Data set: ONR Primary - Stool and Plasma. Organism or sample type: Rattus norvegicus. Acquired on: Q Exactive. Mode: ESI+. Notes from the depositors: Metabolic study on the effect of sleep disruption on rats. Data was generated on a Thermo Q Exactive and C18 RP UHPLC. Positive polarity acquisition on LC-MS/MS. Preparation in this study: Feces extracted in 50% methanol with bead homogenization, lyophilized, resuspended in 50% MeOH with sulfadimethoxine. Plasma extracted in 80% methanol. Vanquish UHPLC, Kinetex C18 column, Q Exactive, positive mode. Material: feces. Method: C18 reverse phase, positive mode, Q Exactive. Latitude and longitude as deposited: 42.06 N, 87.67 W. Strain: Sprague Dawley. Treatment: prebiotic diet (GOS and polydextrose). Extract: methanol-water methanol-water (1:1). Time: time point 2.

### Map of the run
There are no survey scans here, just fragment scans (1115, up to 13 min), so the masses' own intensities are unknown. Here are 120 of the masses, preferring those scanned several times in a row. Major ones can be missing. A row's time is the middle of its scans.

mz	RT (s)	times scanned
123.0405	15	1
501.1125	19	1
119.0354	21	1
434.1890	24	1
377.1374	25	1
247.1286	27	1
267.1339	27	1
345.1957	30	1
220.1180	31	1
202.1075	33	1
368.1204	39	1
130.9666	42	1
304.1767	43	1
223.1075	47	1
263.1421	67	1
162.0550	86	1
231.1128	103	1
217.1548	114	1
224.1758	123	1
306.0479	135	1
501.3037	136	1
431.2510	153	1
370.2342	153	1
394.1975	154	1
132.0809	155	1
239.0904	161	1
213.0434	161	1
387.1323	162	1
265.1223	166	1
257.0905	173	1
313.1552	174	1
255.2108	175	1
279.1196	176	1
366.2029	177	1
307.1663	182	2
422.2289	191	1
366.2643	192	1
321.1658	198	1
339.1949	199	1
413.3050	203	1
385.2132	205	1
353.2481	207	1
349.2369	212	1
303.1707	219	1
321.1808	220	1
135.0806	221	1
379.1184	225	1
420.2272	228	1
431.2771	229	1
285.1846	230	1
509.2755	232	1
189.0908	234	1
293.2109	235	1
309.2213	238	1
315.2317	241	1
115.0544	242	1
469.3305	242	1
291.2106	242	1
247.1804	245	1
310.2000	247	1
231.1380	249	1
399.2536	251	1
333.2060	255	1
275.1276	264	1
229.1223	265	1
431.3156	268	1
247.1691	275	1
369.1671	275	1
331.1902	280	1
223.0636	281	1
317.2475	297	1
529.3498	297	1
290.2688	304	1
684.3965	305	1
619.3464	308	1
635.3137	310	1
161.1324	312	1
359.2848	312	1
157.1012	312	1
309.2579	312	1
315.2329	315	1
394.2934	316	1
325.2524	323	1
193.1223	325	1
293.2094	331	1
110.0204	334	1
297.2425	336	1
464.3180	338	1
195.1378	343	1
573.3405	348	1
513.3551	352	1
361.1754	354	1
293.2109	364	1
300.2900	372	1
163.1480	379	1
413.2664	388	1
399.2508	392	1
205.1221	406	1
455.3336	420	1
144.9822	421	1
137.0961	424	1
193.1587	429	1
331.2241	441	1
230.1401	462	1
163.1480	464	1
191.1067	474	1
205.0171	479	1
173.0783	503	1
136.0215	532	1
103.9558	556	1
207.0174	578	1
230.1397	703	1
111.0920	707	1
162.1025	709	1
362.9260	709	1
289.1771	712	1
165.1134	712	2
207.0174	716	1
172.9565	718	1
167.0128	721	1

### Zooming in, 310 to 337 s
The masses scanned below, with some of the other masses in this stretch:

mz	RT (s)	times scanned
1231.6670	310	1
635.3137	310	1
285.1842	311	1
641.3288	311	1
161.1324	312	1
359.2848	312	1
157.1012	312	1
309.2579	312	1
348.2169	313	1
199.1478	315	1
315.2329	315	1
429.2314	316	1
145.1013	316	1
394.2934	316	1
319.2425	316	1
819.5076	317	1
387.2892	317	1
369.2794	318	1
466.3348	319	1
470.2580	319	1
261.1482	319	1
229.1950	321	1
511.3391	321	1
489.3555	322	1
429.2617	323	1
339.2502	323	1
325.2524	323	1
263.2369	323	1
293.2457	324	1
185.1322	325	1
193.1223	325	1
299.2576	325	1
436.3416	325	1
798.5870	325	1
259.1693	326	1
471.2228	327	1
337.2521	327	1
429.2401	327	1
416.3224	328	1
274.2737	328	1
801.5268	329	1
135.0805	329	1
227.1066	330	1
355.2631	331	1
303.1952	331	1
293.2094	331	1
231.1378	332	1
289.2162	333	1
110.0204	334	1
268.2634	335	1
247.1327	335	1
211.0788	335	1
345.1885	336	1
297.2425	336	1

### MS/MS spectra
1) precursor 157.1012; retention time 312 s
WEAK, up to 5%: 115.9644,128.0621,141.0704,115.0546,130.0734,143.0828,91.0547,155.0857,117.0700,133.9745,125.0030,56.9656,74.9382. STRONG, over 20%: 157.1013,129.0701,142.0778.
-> Composition C12H13+; not identified further. Confidence 1.00.
Assigned peaks: m/z 157.1013 precursor | m/z 142.0778 C11H10+• | m/z 141.0704 C11H9+ (loss of CH4) | m/z 129.0701 C10H9+ (loss of C2H4) | m/z 115.0546 C9H7+ (loss of C3H6)

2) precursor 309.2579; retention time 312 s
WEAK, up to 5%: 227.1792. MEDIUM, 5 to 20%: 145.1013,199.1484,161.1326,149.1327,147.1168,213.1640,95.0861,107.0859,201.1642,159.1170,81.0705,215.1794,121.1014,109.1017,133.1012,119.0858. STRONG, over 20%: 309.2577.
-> Composition C23H33+; not identified further. Another ion of the same compound would help confirm this. Confidence 0.96.
Assigned peaks: m/z 309.2577 precursor | m/z 227.1792 C17H23+ (loss of C6H10) | m/z 215.1794 C16H23+ (loss of C7H10) | m/z 213.1640 C16H21+ (loss of C7H12) | m/z 201.1642 C15H21+ | m/z 199.1484 C15H19+ | m/z 161.1326 C12H17+ | m/z 159.1170 C12H15+ | m/z 149.1327 C11H17+ | m/z 147.1168 C11H15+ | m/z 145.1013 C11H13+ | m/z 133.1012 C10H13+ | m/z 121.1014 C9H13+ | m/z 119.0858 C9H11+ | m/z 109.1017 C8H13+ | m/z 107.0859 C8H11+ | m/z 95.0861 C7H11+ | m/z 81.0705 C6H9+

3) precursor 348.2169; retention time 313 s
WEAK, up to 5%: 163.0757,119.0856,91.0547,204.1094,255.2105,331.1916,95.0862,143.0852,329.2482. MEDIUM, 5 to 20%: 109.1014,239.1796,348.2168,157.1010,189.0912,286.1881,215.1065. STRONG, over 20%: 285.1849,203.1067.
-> Composition C20H30NO4+; not identified further. Confidence 1.00. Likely class: Prenol lipids.
Assigned peaks: m/z 348.2168 precursor | m/z 285.1849 C19H25O2+ (loss of CH5NO2) | m/z 239.1796 C18H23+ | m/z 215.1065 C14H15O2+ | m/z 203.1067 C13H15O2+ | m/z 189.0912 C12H13O2+ | m/z 163.0757 C10H11O2+ | m/z 157.1010 C12H13+ | m/z 119.0856 C9H11+ | m/z 109.1014 C8H13+ | m/z 91.0547 C7H7+

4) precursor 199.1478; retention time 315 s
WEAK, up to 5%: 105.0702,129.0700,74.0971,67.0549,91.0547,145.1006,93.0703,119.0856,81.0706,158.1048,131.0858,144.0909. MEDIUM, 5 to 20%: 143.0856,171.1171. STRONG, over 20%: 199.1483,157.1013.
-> Composition C15H19+; not identified further. Confidence 1.00.
Assigned peaks: m/z 199.1483 precursor | m/z 171.1171 C13H15+ (loss of C2H4) | m/z 157.1013 C12H13+ (loss of C3H6) | m/z 145.1006 C11H13+ (loss of C4H6) | m/z 143.0856 C11H11+ (loss of C4H8) | m/z 131.0858 C10H11+ (loss of C5H8) | m/z 129.0700 C10H9+ (loss of C5H10) | m/z 119.0856 C9H11+ (loss of C6H8) | m/z 105.0702 C8H9+ (loss of C7H10) | m/z 93.0703 C7H9+ | m/z 91.0547 C7H7+ | m/z 81.0706 C6H9+ | m/z 67.0549 C5H7+

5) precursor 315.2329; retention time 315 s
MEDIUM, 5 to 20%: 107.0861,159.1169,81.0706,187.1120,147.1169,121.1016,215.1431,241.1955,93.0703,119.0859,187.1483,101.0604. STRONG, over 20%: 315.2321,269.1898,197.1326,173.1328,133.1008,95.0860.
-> Composition C21H31O2+; not identified further. Confidence 1.00.
Assigned peaks: m/z 315.2321 precursor | m/z 269.1898 C19H25O+ (loss of C2H6O) | m/z 241.1955 C18H25+ (loss of C3H6O2) | m/z 215.1431 C15H19O+ | m/z 197.1326 C15H17+ | m/z 187.1483 C14H19+ | m/z 187.1120 C13H15O+ | m/z 173.1328 C13H17+ | m/z 159.1169 C12H15+ | m/z 147.1169 C11H15+ | m/z 133.1008 C10H13+ | m/z 121.1016 C9H13+ | m/z 119.0859 C9H11+ | m/z 107.0861 C8H11+ | m/z 101.0604 C5H9O2+ | m/z 95.0860 C7H11+ | m/z 93.0703 C7H9+ | m/z 81.0706 C6H9+
Chance of each structure: Alfaxalone, CC(=O)C1CCC2C3CCC4CC(O)CCC4(C)C3C(=O)CC12C as [M+H-H2O]+ (18%) | 5beta-dihydrodeoxycorticosterone, CC12CCC(=O)CC1CCC1C2CCC2(C)C(C(=O)CO)CCC12 as [M+H-H2O]+ (6%) | Tetrahydrocorticosterone, CC12CC(O)C3C(CCC4CC(O)CCC43C)C1CCC2C(=O)CO as [M+H-2H2O]+ (5%) | none of these (71%)

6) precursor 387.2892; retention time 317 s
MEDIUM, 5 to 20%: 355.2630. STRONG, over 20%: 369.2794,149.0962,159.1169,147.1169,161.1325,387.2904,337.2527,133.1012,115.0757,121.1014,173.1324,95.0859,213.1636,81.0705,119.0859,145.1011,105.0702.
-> Composition C25H39O3+; not identified further. Confidence 1.00. Likely class: Steroids and steroid derivatives.
Assigned peaks: m/z 387.2904 precursor | m/z 369.2794 C25H37O2+ (loss of H2O) | m/z 355.2630 C24H35O2+ (loss of CH4O) | m/z 337.2527 C24H33O+ | m/z 213.1636 C16H21+ | m/z 173.1324 C13H17+ | m/z 161.1325 C12H17+ | m/z 159.1169 C12H15+ | m/z 149.0962 C10H13O+ | m/z 147.1169 C11H15+ | m/z 145.1011 C11H13+ | m/z 133.1012 C10H13+ | m/z 121.1014 C9H13+ | m/z 119.0859 C9H11+ | m/z 115.0757 C6H11O2+ | m/z 105.0702 C8H9+ | m/z 95.0859 C7H11+ | m/z 81.0705 C6H9+

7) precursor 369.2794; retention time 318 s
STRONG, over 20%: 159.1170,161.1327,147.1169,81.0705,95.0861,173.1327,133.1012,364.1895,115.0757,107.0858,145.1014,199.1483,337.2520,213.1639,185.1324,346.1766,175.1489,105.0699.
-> Composition C25H37O2+; not identified further. Confidence 1.00. Likely class: Steroids and steroid derivatives.
Assigned peaks: m/z 337.2520 C24H33O+ (loss of CH4O) | m/z 213.1639 C16H21+ | m/z 199.1483 C15H19+ | m/z 185.1324 C14H17+ | m/z 175.1489 C13H19+ | m/z 173.1327 C13H17+ | m/z 161.1327 C12H17+ | m/z 159.1170 C12H15+ | m/z 147.1169 C11H15+ | m/z 145.1014 C11H13+ | m/z 133.1012 C10H13+ | m/z 115.0757 C6H11O2+ | m/z 107.0858 C8H11+ | m/z 105.0699 C8H9+ | m/z 95.0861 C7H11+ | m/z 81.0705 C6H9+

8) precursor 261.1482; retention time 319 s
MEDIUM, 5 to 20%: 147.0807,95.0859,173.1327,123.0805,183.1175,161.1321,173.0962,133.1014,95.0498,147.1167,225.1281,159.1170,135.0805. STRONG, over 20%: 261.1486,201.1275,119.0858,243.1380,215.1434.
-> Composition C16H21O3+; not identified further. Confidence 1.00.
Assigned peaks: m/z 261.1486 precursor | m/z 243.1380 C16H19O2+ (loss of H2O) | m/z 225.1281 C16H17O+ (loss of 2 H2O) | m/z 215.1434 C15H19O+ (loss of CH2O2) | m/z 201.1275 C14H17O+ (loss of C2H4O2) | m/z 183.1175 C14H15+ (loss of C2H6O3) | m/z 173.1327 C13H17+ (loss of C3H4O3) | m/z 173.0962 C12H13O+ (loss of C4H8O2) | m/z 161.1321 C12H17+ | m/z 159.1170 C12H15+ | m/z 147.1167 C11H15+ | m/z 147.0807 C10H11O+ | m/z 135.0805 C9H11O+ | m/z 133.1014 C10H13+ | m/z 123.0805 C8H11O+ | m/z 119.0858 C9H11+ | m/z 95.0859 C7H11+ | m/z 95.0498 C6H7O+

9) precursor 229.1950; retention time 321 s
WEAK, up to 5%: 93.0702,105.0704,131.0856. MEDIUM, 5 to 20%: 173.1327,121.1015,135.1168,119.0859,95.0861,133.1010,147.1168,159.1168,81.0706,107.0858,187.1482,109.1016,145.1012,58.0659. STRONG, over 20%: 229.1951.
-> Composition C17H25+; not identified further. Confidence 0.99.
Assigned peaks: m/z 229.1951 precursor | m/z 187.1482 C14H19+ (loss of C3H6) | m/z 173.1327 C13H17+ (loss of C4H8) | m/z 159.1168 C12H15+ (loss of C5H10) | m/z 147.1168 C11H15+ (loss of C6H10) | m/z 145.1012 C11H13+ (loss of C6H12) | m/z 135.1168 C10H15+ (loss of C7H10) | m/z 133.1010 C10H13+ (loss of C7H12) | m/z 131.0856 C10H11+ (loss of C7H14) | m/z 121.1015 C9H13+ | m/z 119.0859 C9H11+ | m/z 109.1016 C8H13+ | m/z 107.0858 C8H11+ | m/z 105.0704 C8H9+ | m/z 95.0861 C7H11+ | m/z 93.0702 C7H9+ | m/z 81.0706 C6H9+

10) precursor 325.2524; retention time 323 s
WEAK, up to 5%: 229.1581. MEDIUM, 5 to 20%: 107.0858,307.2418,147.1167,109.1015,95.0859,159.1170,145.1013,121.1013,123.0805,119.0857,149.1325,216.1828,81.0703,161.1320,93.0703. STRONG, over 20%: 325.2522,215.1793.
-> Composition C23H33O+; not identified further. Confidence 0.99.
Assigned peaks: m/z 325.2522 precursor | m/z 307.2418 C23H31+ (loss of H2O) | m/z 229.1581 C16H21O+ (loss of C7H12) | m/z 215.1793 C16H23+ | m/z 161.1320 C12H17+ | m/z 159.1170 C12H15+ | m/z 149.1325 C11H17+ | m/z 147.1167 C11H15+ | m/z 145.1013 C11H13+ | m/z 123.0805 C8H11O+ | m/z 121.1013 C9H13+ | m/z 119.0857 C9H11+ | m/z 109.1015 C8H13+ | m/z 107.0858 C8H11+ | m/z 95.0859 C7H11+ | m/z 93.0703 C7H9+ | m/z 81.0703 C6H9+

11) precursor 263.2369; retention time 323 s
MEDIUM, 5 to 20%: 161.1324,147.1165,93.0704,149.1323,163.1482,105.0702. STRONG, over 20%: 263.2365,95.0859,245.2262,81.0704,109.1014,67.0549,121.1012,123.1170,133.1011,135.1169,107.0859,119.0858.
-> Composition C18H31O+; not identified further. Confidence 1.00. Likely class: Fatty Acyls.
Assigned peaks: m/z 263.2365 precursor | m/z 245.2262 C18H29+ (loss of H2O) | m/z 163.1482 C12H19+ | m/z 161.1324 C12H17+ | m/z 149.1323 C11H17+ | m/z 147.1165 C11H15+ | m/z 135.1169 C10H15+ | m/z 133.1011 C10H13+ | m/z 123.1170 C9H15+ | m/z 121.1012 C9H13+ | m/z 119.0858 C9H11+ | m/z 109.1014 C8H13+ | m/z 107.0859 C8H11+ | m/z 105.0702 C8H9+ | m/z 95.0859 C7H11+ | m/z 93.0704 C7H9+ | m/z 81.0704 C6H9+ | m/z 67.0549 C5H7+

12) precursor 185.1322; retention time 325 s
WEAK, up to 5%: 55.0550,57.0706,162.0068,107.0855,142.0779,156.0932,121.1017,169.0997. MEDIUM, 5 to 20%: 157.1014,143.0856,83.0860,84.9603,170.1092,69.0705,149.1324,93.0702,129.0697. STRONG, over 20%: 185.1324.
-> Best ion formula, uncertain: C14H17+. Confidence 0.85.
Assigned peaks: m/z 185.1324 precursor | m/z 170.1092 C13H14+• | m/z 157.1014 C12H13+ (loss of C2H4) | m/z 156.0932 C12H12+• | m/z 143.0856 C11H11+ (loss of C3H6) | m/z 142.0779 C11H10+• | m/z 129.0697 C10H9+ (loss of C4H8) | m/z 121.1017 C9H13+ (loss of C5H4) | m/z 107.0855 C8H11+ (loss of C6H6) | m/z 93.0702 C7H9+ (loss of C7H8) | m/z 83.0860 C6H11+ | m/z 69.0705 C5H9+ | m/z 57.0706 C4H9+ | m/z 55.0550 C4H7+

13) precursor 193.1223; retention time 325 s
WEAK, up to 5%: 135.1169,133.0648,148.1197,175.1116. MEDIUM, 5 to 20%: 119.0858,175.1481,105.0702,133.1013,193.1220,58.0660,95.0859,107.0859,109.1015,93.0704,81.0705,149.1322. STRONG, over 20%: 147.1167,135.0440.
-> Ion C12H17O2+, likely [M+H]+ of C12H16O2; structure open. Confidence 0.95.
Assigned peaks: m/z 193.1220 precursor | m/z 175.1116 C12H15O+ (loss of H2O) | m/z 149.1322 C11H17+ (loss of CO2) | m/z 147.1167 C11H15+ (loss of CH2O2) | m/z 135.1169 C10H15+ (loss of C2H2O2) | m/z 135.0440 C8H7O2+ (loss of C4H10) | m/z 133.1013 C10H13+ (loss of C2H4O2) | m/z 133.0648 C9H9O+ (loss of C3H8O) | m/z 119.0858 C9H11+ (loss of C3H6O2) | m/z 109.1015 C8H13+ (loss of C4H4O2) | m/z 107.0859 C8H11+ (loss of C4H6O2) | m/z 105.0702 C8H9+ (loss of C4H8O2) | m/z 95.0859 C7H11+ (loss of C5H6O2) | m/z 93.0704 C7H9+ | m/z 81.0705 C6H9+
Chance of each structure for C12H16O2 [M+H]+: Senkyunolide A, CCCCC1OC(=O)C2=C1CCC=C2 (37%) | 5-methyl-2-oxatricyclo[6.3.1.04,12]dodec-7-en-3-one, CC1CC=C2CCCC3OC(=O)C1C23 (8%) | CCC1(C)C2OC(=O)C3C=CCCC321 (3%) | none of these (52%)

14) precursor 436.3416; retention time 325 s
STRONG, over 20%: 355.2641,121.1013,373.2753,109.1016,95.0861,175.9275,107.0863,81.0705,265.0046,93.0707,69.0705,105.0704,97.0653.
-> Composition C26H46NO4+; not identified further. Confidence 0.98.
Assigned peaks: m/z 373.2753 C24H37O3+ | m/z 355.2641 C24H35O2+ | m/z 121.1013 C9H13+ | m/z 109.1016 C8H13+ | m/z 107.0863 C8H11+ | m/z 105.0704 C8H9+ | m/z 97.0653 C6H9O+ | m/z 95.0861 C7H11+ | m/z 93.0707 C7H9+ | m/z 81.0705 C6H9+ | m/z 69.0705 C5H9+
Chance of each structure for C26H42O4 [M+NH4]+: CC=C1C(O)C2C(CCC3(C)C(C(C)CCC(=O)O)CCC23)C2(C)CCC(O)CC12 (11%) | Maxacalcitol, C=C1C(=CC=C2CCCC3(C)C2CCC3C(C)OCCC(C)(C)O)CC(O)CC1O (9%) | CC(=O)OC1CCC2(C)C(CCC3C2CCC2(C)C(C(C)CCC(=O)O)CCC32)C1 (4%) | none of these (76%)

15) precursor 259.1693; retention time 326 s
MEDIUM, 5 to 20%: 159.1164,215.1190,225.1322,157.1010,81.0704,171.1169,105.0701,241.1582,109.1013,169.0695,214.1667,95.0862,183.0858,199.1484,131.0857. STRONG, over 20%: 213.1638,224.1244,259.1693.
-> Composition C17H23O2+; not identified further. Confidence 1.00.
Assigned peaks: m/z 259.1693 precursor | m/z 241.1582 C17H21O+ (loss of H2O) | m/z 213.1638 C16H21+ (loss of CH2O2) | m/z 199.1484 C15H19+ (loss of C2H4O2) | m/z 171.1169 C13H15+ (loss of C4H8O2) | m/z 159.1164 C12H15+ | m/z 157.1010 C12H13+ | m/z 131.0857 C10H11+ | m/z 109.1013 C8H13+ | m/z 105.0701 C8H9+ | m/z 95.0862 C7H11+ | m/z 81.0704 C6H9+

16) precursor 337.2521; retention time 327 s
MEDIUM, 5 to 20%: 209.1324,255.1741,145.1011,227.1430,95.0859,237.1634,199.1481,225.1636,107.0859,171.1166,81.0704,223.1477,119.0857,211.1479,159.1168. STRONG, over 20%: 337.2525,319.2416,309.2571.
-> Composition C24H33O+; not identified further. Confidence 0.90.
Assigned peaks: m/z 337.2525 precursor | m/z 319.2416 C24H31+ (loss of H2O) | m/z 309.2571 C23H33+ (loss of CO) | m/z 255.1741 C18H23O+ (loss of C6H10) | m/z 237.1634 C18H21+ | m/z 227.1430 C16H19O+ | m/z 225.1636 C17H21+ | m/z 223.1477 C17H19+ | m/z 211.1479 C16H19+ | m/z 209.1324 C16H17+ | m/z 199.1481 C15H19+ | m/z 171.1166 C13H15+ | m/z 159.1168 C12H15+ | m/z 145.1011 C11H13+ | m/z 119.0857 C9H11+ | m/z 107.0859 C8H11+ | m/z 95.0859 C7H11+ | m/z 81.0704 C6H9+

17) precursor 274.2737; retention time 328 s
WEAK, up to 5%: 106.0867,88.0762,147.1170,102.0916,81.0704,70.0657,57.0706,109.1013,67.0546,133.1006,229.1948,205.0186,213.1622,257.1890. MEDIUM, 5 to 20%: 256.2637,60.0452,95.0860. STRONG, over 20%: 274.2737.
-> Composition C16H36NO2+; not identified further. Confidence 1.00.
Assigned peaks: m/z 274.2737 precursor | m/z 256.2637 C16H34NO+ (loss of H2O) | m/z 109.1013 C8H13+ | m/z 95.0860 C7H11+ | m/z 81.0704 C6H9+ | m/z 67.0546 C5H7+ | m/z 57.0706 C4H9+

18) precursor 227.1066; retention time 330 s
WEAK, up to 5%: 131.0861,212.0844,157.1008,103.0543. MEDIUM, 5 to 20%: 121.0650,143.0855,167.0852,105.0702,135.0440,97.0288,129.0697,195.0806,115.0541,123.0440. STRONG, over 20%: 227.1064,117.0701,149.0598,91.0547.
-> Composition C15H15O2+; not identified further. Confidence 1.00.
Assigned peaks: m/z 227.1064 precursor | m/z 212.0844 C14H12O2+• | m/z 195.0806 C14H11O+ (loss of CH4O) | m/z 167.0852 C13H11+ (loss of C2H4O2) | m/z 157.1008 C12H13+ (loss of C3H2O2) | m/z 149.0598 C9H9O2+ (loss of C6H6) | m/z 143.0855 C11H11+ (loss of C4H4O2) | m/z 135.0440 C8H7O2+ (loss of C7H8) | m/z 131.0861 C10H11+ (loss of C5H4O2) | m/z 129.0697 C10H9+ (loss of C5H6O2) | m/z 123.0440 C7H7O2+ | m/z 121.0650 C8H9O+ | m/z 117.0701 C9H9+ | m/z 115.0541 C9H7+ | m/z 105.0702 C8H9+ | m/z 103.0543 C8H7+ | m/z 97.0288 C5H5O2+ | m/z 91.0547 C7H7+

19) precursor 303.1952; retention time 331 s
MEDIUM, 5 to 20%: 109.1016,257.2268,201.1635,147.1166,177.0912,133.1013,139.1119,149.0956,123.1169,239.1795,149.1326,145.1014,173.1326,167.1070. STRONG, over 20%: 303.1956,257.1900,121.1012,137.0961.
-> Composition C19H27O3+; not identified further. Confidence 1.00.
Assigned peaks: m/z 303.1956 precursor | m/z 257.1900 C18H25O+ (loss of CH2O2) | m/z 239.1795 C18H23+ (loss of CH2O2 + H2O) | m/z 201.1635 C15H21+ | m/z 177.0912 C11H13O2+ | m/z 173.1326 C13H17+ | m/z 167.1070 C10H15O2+ | m/z 149.1326 C11H17+ | m/z 149.0956 C10H13O+ | m/z 147.1166 C11H15+ | m/z 145.1014 C11H13+ | m/z 139.1119 C9H15O+ | m/z 137.0961 C9H13O+ | m/z 133.1013 C10H13+ | m/z 123.1169 C9H15+ | m/z 121.1012 C9H13+ | m/z 109.1016 C8H13+

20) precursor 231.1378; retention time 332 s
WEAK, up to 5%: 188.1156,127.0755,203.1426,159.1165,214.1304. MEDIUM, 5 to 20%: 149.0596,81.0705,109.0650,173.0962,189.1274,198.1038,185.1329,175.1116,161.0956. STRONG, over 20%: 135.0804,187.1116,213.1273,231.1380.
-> Composition C15H19O2+; not identified further. Confidence 1.00.
Assigned peaks: m/z 231.1380 precursor | m/z 213.1273 C15H17O+ (loss of H2O) | m/z 203.1426 C14H19O+ (loss of CO) | m/z 189.1274 C13H17O+ (loss of C2H2O) | m/z 187.1116 C13H15O+ (loss of C2H4O) | m/z 185.1329 C14H17+ (loss of CH2O2) | m/z 175.1116 C12H15O+ (loss of C3H4O) | m/z 173.0962 C12H13O+ (loss of C3H6O) | m/z 161.0956 C11H13O+ (loss of C4H6O) | m/z 149.0596 C9H9O2+ (loss of C6H10) | m/z 135.0804 C9H11O+ (loss of C6H8O) | m/z 127.0755 C7H11O2+ | m/z 109.0650 C7H9O+ | m/z 81.0705 C6H9+
Chance of each structure for C15H20O3 [M+H-H2O]+: Cc1ccc2c(c1C)OC(C)(CCC(=O)O)CC2 (16%) | none of these (84%)

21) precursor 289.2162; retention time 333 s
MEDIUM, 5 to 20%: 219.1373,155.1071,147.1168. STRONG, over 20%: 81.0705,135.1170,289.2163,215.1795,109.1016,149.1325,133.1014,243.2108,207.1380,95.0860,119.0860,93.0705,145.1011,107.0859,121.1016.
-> Composition C19H29O2+; not identified further. Confidence 1.00.
Assigned peaks: m/z 289.2163 precursor | m/z 243.2108 C18H27+ (loss of CH2O2) | m/z 219.1373 C14H19O2+ (loss of C5H10) | m/z 215.1795 C16H23+ (loss of C3H6O2) | m/z 207.1380 C13H19O2+ (loss of C6H10) | m/z 155.1071 C9H15O2+ | m/z 149.1325 C11H17+ | m/z 147.1168 C11H15+ | m/z 145.1011 C11H13+ | m/z 135.1170 C10H15+ | m/z 133.1014 C10H13+ | m/z 121.1016 C9H13+ | m/z 119.0860 C9H11+ | m/z 109.1016 C8H13+ | m/z 107.0859 C8H11+ | m/z 95.0860 C7H11+ | m/z 93.0705 C7H9+ | m/z 81.0705 C6H9+

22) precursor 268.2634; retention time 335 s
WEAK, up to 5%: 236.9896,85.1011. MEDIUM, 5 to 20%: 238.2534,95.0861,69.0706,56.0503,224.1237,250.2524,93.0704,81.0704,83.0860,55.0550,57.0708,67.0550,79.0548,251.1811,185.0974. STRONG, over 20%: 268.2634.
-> Composition C17H34NO+; not identified further. Confidence 1.00.
Assigned peaks: m/z 268.2634 precursor | m/z 250.2524 C17H32N+ (loss of H2O) | m/z 238.2534 C16H32N+ (loss of CH2O) | m/z 95.0861 C7H11+ | m/z 93.0704 C7H9+ | m/z 85.1011 C6H13+ | m/z 83.0860 C6H11+ | m/z 81.0704 C6H9+ | m/z 79.0548 C6H7+ | m/z 69.0706 C5H9+ | m/z 67.0550 C5H7+ | m/z 57.0708 C4H9+ | m/z 56.0503 C3H6N+ | m/z 55.0550 C4H7+

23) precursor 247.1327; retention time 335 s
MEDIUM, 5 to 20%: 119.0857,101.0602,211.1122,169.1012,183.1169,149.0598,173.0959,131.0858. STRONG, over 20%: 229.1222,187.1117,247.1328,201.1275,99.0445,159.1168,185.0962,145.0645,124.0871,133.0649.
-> Composition C15H19O3+; not identified further. Confidence 1.00.
Assigned peaks: m/z 247.1328 precursor | m/z 229.1222 C15H17O2+ (loss of H2O) | m/z 211.1122 C15H15O+ (loss of 2 H2O) | m/z 201.1275 C14H17O+ (loss of CH2O2) | m/z 187.1117 C13H15O+ (loss of C2H4O2) | m/z 185.0962 C13H13O+ (loss of C2H6O2) | m/z 183.1169 C14H15+ (loss of CH2O2 + H2O) | m/z 173.0959 C12H13O+ (loss of C3H6O2) | m/z 169.1012 C13H13+ (loss of C2H6O3) | m/z 159.1168 C12H15+ (loss of C3H4O3) | m/z 149.0598 C9H9O2+ (loss of C6H10O) | m/z 145.0645 C10H9O+ | m/z 133.0649 C9H9O+ | m/z 131.0858 C10H11+ | m/z 119.0857 C9H11+ | m/z 101.0602 C5H9O2+ | m/z 99.0445 C5H7O2+

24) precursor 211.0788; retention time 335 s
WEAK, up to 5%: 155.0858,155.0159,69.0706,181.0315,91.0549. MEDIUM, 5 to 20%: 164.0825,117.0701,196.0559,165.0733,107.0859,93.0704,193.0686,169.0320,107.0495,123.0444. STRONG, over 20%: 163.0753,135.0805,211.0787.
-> Composition C11H15O2S+; not identified further. Confidence 1.00.
Assigned peaks: m/z 211.0787 precursor | m/z 193.0686 C11H13OS+ (loss of H2O) | m/z 169.0320 C8H9O2S+ (loss of C3H6) | m/z 165.0733 C10H13S+ (loss of CH2O2) | m/z 164.0825 C10H12O2+• | m/z 163.0753 C10H11O2+ (loss of CH4S) | m/z 155.0159 C7H7O2S+ (loss of C4H8) | m/z 135.0805 C9H11O+ (loss of C2H4OS) | m/z 123.0444 C7H7O2+ (loss of C4H8S) | m/z 117.0701 C9H9+ (loss of C2H6O2S) | m/z 107.0859 C8H11+ | m/z 107.0495 C7H7O+ | m/z 93.0704 C7H9+

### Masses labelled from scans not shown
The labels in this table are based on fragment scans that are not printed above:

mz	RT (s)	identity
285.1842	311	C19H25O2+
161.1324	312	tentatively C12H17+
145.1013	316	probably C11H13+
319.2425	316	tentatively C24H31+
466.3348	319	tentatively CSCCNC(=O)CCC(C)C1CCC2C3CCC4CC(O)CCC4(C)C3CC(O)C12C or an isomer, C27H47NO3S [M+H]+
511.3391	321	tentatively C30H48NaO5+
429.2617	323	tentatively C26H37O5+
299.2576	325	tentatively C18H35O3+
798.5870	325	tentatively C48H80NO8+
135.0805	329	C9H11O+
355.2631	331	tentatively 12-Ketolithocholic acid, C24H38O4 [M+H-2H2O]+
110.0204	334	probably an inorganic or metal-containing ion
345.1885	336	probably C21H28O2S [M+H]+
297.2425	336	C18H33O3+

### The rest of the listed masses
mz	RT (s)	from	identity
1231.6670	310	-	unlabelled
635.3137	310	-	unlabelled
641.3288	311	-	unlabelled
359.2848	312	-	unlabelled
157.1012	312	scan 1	C12H13+
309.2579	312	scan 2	probably C23H33+
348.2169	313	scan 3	C20H30NO4+
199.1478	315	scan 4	C15H19+
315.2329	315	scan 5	C21H31O2+
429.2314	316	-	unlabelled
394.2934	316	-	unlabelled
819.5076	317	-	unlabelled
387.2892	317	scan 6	C25H39O3+
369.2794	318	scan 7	C25H37O2+
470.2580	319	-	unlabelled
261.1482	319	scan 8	C16H21O3+
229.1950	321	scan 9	C17H25+
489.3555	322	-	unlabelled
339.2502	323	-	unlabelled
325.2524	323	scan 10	C23H33O+
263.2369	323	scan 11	C18H31O+
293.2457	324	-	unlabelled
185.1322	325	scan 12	tentatively C14H17+
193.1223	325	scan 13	probably C12H16O2 [M+H]+
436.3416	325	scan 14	C26H46NO4+
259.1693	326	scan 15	C17H23O2+
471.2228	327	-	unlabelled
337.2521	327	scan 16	C24H33O+
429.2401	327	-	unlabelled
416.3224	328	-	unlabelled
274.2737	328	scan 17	C16H36NO2+
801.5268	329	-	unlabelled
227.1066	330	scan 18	C15H15O2+
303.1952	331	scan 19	C19H27O3+
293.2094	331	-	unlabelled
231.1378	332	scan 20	C15H19O2+
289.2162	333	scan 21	C19H29O2+
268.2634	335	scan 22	C17H34NO+
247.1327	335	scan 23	C15H19O3+
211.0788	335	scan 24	C11H15O2S+